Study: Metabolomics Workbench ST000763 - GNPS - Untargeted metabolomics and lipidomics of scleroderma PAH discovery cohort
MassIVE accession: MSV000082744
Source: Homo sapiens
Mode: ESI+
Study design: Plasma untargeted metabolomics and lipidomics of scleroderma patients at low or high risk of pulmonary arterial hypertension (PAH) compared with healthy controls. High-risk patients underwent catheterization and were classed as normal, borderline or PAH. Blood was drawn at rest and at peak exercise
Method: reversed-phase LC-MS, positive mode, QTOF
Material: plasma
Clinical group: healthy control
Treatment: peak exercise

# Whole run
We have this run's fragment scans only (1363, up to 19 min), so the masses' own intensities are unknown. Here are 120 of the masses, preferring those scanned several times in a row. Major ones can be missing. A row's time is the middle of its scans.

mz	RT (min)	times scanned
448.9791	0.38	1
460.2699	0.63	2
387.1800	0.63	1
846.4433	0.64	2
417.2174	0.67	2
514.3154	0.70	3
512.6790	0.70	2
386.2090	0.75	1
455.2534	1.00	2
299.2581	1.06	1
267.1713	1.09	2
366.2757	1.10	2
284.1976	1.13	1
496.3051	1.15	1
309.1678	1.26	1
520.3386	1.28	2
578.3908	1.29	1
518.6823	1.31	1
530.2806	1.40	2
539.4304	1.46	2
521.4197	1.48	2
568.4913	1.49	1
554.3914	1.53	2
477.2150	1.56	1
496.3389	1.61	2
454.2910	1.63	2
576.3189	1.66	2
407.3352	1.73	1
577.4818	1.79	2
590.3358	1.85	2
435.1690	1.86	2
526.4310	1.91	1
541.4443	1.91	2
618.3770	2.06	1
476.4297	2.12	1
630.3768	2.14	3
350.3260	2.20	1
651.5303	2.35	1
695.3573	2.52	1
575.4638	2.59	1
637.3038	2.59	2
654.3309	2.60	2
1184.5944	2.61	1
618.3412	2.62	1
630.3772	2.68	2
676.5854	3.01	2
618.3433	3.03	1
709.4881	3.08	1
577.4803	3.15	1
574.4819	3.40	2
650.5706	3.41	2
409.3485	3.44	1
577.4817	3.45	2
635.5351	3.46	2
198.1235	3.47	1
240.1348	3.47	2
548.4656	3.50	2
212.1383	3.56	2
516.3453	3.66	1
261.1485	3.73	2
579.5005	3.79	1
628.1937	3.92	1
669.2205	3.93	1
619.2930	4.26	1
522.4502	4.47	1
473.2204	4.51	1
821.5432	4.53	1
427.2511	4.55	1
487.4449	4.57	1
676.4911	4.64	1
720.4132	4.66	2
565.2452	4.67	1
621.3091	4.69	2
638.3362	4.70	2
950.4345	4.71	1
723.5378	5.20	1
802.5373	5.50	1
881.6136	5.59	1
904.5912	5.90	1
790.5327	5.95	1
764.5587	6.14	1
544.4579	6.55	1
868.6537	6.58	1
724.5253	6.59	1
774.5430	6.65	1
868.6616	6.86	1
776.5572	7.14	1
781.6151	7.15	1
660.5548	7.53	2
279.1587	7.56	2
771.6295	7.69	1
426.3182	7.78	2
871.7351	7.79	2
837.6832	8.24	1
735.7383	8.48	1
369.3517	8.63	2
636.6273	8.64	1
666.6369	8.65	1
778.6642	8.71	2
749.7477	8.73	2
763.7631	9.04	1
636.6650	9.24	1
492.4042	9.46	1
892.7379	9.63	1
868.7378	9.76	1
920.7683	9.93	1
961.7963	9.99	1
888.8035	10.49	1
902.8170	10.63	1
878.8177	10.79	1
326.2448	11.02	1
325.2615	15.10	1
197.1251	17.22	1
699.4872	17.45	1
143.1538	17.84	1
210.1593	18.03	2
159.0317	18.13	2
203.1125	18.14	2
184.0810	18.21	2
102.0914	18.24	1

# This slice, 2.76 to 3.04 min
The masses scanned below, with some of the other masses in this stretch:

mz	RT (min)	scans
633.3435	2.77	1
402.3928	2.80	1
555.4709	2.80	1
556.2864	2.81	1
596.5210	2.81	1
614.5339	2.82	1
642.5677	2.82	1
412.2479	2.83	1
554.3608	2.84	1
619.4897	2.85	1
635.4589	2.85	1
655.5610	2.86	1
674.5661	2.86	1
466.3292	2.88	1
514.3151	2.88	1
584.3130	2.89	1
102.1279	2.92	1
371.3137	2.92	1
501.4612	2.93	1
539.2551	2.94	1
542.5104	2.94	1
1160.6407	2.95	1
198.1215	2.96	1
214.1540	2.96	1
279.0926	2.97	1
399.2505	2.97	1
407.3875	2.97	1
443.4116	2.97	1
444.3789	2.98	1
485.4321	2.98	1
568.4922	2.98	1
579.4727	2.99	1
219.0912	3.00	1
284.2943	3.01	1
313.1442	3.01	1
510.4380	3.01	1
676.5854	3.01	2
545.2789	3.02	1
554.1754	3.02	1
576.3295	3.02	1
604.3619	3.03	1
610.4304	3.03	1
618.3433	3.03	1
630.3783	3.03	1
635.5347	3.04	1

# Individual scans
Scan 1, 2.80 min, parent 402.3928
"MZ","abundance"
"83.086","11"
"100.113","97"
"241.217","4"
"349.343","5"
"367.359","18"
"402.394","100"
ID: Best ion formula, uncertain: C24H52NO3+. This scan alone may not settle the call. Confidence 0.77.
Peak formulas, by exact mass:
  402.394: C24H52NO3+ precursor
  367.359: C24H47O2+
  100.113: C6H14N+
  83.086: C6H11+
Candidates, with the chance of each:
  24-hydroxytetracosanoate, O=C(O)CCCCCCCCCCCCCCCCCCCCCCCO as [M+NH4]+, p=11%
  CC(C)CN(C)COC(C)CC(OC(C)(C)CCOC(C)C(C)C)C(C)(C)C as [M+H]+, p=11%
  5-hydroxytetracosanoic acid, CCCCCCCCCCCCCCCCCCCC(O)CCCC(=O)O as [M+NH4]+, p=5%
  hydroxytetracosanoate, CCCCCCCCCCCCCCCCCCCCCCC(O)C(=O)O as [M+NH4]+, p=3%
  none of these, p=70%

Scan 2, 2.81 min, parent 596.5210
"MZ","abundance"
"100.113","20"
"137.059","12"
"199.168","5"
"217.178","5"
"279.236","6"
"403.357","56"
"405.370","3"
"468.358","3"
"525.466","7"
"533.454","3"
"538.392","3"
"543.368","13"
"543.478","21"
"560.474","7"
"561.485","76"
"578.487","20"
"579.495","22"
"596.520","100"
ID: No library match. No confident formula. Neutral losses: NH3 to 579.495, H2O + NH3 to 561.485. Small ions: 100.113 C6H14N+.

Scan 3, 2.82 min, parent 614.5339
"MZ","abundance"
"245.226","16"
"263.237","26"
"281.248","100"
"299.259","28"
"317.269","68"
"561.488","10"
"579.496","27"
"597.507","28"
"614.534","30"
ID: Ion C36H72NO6+, likely [M+NH4]+ of C36H68O6; structure open. Confidence 0.91.
Peak formulas, by exact mass:
  614.534: C36H72NO6+ precursor
  597.507: C36H69O6+
  579.496: C36H67O5+
  561.488: C36H65O4+
  317.269: C18H37O4+
  299.259: C18H35O3+
  281.248: C18H33O2+
  263.237: C18H31O+
  245.226: C18H29+

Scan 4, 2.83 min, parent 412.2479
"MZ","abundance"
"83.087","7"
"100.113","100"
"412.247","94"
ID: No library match. Formula candidates: C25H34NO4+ 0.47. Small ions: 100.113 C6H14N+, 83.087 C6H11+.

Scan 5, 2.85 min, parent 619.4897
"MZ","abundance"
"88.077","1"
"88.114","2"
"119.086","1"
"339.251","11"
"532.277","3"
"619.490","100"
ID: Elutes with scan 3, and the two masses fit one molecule, C36H68O6, as [M+NH4]+ there and [M+Na]+ here. That would make the ion C36H68NaO6+.
Peak formulas, by exact mass:
  619.490: C36H68NaO6+ precursor
  119.086: C9H11+

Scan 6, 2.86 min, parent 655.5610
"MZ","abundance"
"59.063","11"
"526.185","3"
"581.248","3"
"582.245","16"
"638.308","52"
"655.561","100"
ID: Best ion formula, uncertain: C38H75N2O6+. This ion alone may not settle the call.

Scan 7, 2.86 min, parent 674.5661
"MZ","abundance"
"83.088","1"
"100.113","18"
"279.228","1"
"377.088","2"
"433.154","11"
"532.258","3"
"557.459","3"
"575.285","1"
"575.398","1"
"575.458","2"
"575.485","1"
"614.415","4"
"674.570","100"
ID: Best ion formula, uncertain: C42H76NO5+. This scan alone may not settle the call. Confidence 0.55.
Peak formulas, by exact mass:
  674.570: C42H76NO5+ precursor
  575.485: C40H63O2+
  575.458: C35H61NO5+•
  557.459: C36H61O4+
  100.113: C6H14N+

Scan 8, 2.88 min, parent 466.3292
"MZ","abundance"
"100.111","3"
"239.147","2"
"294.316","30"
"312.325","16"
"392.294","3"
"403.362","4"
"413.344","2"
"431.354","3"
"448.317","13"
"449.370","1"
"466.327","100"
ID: Ion C23H49NO6P+, likely [M+H]+ of C23H48NO6P; structure open. Confidence 0.95. Class: Glycerophospholipids.
Peak formulas, by exact mass:
  466.327: C23H49NO6P+ precursor
  448.317: C23H47NO5P+
  392.294: C20H43NO4P+
  312.325: C20H42NO+
  294.316: C20H40N+
  100.111: C6H14N+

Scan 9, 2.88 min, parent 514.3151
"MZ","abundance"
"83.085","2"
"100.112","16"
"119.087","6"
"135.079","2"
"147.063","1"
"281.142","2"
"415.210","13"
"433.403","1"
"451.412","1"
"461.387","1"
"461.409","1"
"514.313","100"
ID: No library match. No confident formula. Small ions: 100.112 C6H14N+, 83.085 C6H11+.

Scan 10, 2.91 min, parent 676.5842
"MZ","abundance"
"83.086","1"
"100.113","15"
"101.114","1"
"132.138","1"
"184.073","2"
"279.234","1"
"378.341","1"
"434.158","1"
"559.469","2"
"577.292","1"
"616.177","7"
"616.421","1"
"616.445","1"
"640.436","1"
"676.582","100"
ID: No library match. No confident formula. Small ions: 100.113 C6H14N+, 83.086 C6H11+.

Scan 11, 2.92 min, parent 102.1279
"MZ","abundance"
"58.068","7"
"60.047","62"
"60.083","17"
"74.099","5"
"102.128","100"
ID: Best ion formula, uncertain: C6H16N+.

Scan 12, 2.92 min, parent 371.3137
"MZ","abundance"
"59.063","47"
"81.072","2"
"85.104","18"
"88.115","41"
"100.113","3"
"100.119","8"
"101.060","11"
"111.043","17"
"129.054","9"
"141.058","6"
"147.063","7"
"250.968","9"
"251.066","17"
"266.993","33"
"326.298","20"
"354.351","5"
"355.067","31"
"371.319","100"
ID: The ion is C22H43O4+. This scan alone may not settle the call.

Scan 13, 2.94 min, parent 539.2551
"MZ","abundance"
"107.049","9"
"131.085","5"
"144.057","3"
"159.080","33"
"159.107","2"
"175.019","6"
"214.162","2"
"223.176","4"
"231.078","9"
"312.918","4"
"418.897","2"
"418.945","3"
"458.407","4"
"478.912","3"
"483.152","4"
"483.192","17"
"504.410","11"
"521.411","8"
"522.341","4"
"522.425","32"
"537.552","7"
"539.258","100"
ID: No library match. No confident formula. Neutral losses: C4H8 to 483.192. Small ions: 131.085 C10H11+.

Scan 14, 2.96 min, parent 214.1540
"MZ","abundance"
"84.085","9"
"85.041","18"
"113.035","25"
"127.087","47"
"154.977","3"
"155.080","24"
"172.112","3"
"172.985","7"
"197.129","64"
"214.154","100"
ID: Best ion formula, uncertain: C10H20N3O2+. This scan alone may not settle the call. Confidence 0.69.
Peak formulas, by exact mass:
  214.154: C10H20N3O2+ precursor
  197.129: C10H17N2O2+
  127.087: C6H11N2O+
  113.035: C4H5N2O2+

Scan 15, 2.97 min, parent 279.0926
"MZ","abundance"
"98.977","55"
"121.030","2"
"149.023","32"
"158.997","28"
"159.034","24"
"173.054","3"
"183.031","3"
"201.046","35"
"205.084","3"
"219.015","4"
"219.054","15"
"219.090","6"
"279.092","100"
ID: The ion is C18H16OP+. Some main peaks are unassigned, so the spectrum may be mixed.

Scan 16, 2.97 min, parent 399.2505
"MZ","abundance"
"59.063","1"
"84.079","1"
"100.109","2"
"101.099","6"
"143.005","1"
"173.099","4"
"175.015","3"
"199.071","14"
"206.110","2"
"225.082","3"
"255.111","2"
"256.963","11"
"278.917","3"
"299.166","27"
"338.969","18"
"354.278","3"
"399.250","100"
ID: Best ion formula, uncertain: C18H40O7P+. This scan alone may not settle the call.

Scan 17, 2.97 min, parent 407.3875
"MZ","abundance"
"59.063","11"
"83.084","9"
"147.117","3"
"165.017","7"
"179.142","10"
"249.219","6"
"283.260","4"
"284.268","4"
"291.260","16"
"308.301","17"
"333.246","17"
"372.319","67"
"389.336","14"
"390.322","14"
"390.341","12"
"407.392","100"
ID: Best ion formula, uncertain: C27H51O2+. Possibly formed in the source.

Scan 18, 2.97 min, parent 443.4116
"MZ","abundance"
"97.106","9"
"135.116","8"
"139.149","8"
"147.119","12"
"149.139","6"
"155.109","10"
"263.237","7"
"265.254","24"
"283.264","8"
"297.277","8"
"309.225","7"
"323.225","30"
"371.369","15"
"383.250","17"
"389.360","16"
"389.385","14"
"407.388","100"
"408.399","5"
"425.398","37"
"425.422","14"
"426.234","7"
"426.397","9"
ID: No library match. No confident formula. Small ions: 149.139 C5H17N4O+, 139.149 C10H19+.

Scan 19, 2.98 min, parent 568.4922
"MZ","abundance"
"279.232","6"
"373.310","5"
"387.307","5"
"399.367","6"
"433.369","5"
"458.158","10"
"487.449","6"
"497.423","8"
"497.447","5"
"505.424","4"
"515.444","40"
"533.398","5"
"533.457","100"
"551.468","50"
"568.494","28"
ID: Ion C34H66NO5+, likely [M+NH4]+ of C34H62O5; structure open. Confidence 0.83.
Peak formulas, by exact mass:
  568.494: C34H66NO5+ precursor
  551.468: C34H63O5+
  533.457: C34H61O4+
  515.444: C34H59O3+
  505.424: C32H57O4+
  497.423: C30H57O5+
  487.449: C33H59O2+
  279.232: C18H31O2+

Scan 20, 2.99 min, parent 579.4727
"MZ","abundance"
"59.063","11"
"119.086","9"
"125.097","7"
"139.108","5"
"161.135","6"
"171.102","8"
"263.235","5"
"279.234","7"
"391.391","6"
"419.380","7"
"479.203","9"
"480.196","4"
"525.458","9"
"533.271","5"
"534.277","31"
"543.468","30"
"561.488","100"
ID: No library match. No confident formula. Small ions: 125.097 C8H13O+, 119.086 C9H11+.

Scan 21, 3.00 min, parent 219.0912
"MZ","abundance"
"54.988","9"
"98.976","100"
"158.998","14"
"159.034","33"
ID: Reads as metal adduct ion. Confidence 0.71.

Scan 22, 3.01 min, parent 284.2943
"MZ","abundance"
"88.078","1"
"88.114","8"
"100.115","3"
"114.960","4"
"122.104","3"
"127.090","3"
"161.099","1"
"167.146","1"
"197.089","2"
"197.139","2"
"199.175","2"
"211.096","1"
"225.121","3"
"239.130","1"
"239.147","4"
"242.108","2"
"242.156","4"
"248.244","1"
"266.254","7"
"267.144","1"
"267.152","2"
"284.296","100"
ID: Best ion formula, uncertain: C18H38NO+.

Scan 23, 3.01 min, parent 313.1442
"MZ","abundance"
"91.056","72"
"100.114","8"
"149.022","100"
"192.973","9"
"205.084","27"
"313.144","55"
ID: The ion is C19H21O4+. This scan alone may not settle the call.

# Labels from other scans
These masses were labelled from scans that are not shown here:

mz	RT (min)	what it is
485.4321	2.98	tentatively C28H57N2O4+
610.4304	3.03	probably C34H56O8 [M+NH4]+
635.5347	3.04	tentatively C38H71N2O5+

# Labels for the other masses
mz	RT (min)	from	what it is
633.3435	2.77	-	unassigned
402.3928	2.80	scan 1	tentatively C24H52NO3+
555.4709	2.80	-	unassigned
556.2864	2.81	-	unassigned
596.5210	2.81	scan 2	unassigned
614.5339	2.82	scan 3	probably C36H68O6 [M+NH4]+
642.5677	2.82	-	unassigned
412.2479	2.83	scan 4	unassigned
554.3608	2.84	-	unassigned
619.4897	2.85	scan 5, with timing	probably [M+Na]+ of the molecule that gives 614.5339 (C36H68O6)
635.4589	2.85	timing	probably [M+K]+ of the molecule that gives 614.5339 (C36H68O6)
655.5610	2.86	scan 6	tentatively C38H75N2O6+
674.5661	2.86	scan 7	tentatively C42H76NO5+
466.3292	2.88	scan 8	probably C23H48NO6P [M+H]+
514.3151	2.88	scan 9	unassigned
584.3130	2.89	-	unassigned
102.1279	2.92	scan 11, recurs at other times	tentatively C6H16N+ (perhaps background, or a peak's tail)
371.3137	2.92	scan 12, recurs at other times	probably C22H43O4+ (perhaps background, or a peak's tail)
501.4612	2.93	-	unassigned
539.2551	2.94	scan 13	unassigned
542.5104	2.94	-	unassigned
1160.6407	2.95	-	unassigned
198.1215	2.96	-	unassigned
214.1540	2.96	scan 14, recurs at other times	tentatively C10H20N3O2+ (perhaps background, or a peak's tail)
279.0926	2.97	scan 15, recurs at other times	probably C18H16OP+ (the spectrum may be mixed) (perhaps background, or a peak's tail)
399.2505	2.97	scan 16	tentatively C18H40O7P+
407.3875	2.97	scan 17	tentatively C27H51O2+
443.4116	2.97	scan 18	unassigned
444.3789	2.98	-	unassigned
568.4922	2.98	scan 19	probably C34H62O5 [M+NH4]+
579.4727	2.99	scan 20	unassigned
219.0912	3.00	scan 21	probably a metal adduct ion
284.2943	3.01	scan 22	tentatively C18H38NO+
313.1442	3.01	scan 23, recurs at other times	probably C19H21O4+ (perhaps background, or a peak's tail)
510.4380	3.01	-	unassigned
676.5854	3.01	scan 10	unassigned
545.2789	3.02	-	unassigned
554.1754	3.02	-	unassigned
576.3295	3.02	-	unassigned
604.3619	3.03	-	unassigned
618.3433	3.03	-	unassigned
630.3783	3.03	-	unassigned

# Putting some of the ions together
- At 2.82 min, 3 masses probably come from one molecule, C36H68O6: 614.5339 [M+NH4]+, 619.4897 [M+Na]+ and 635.4589 [M+K]+.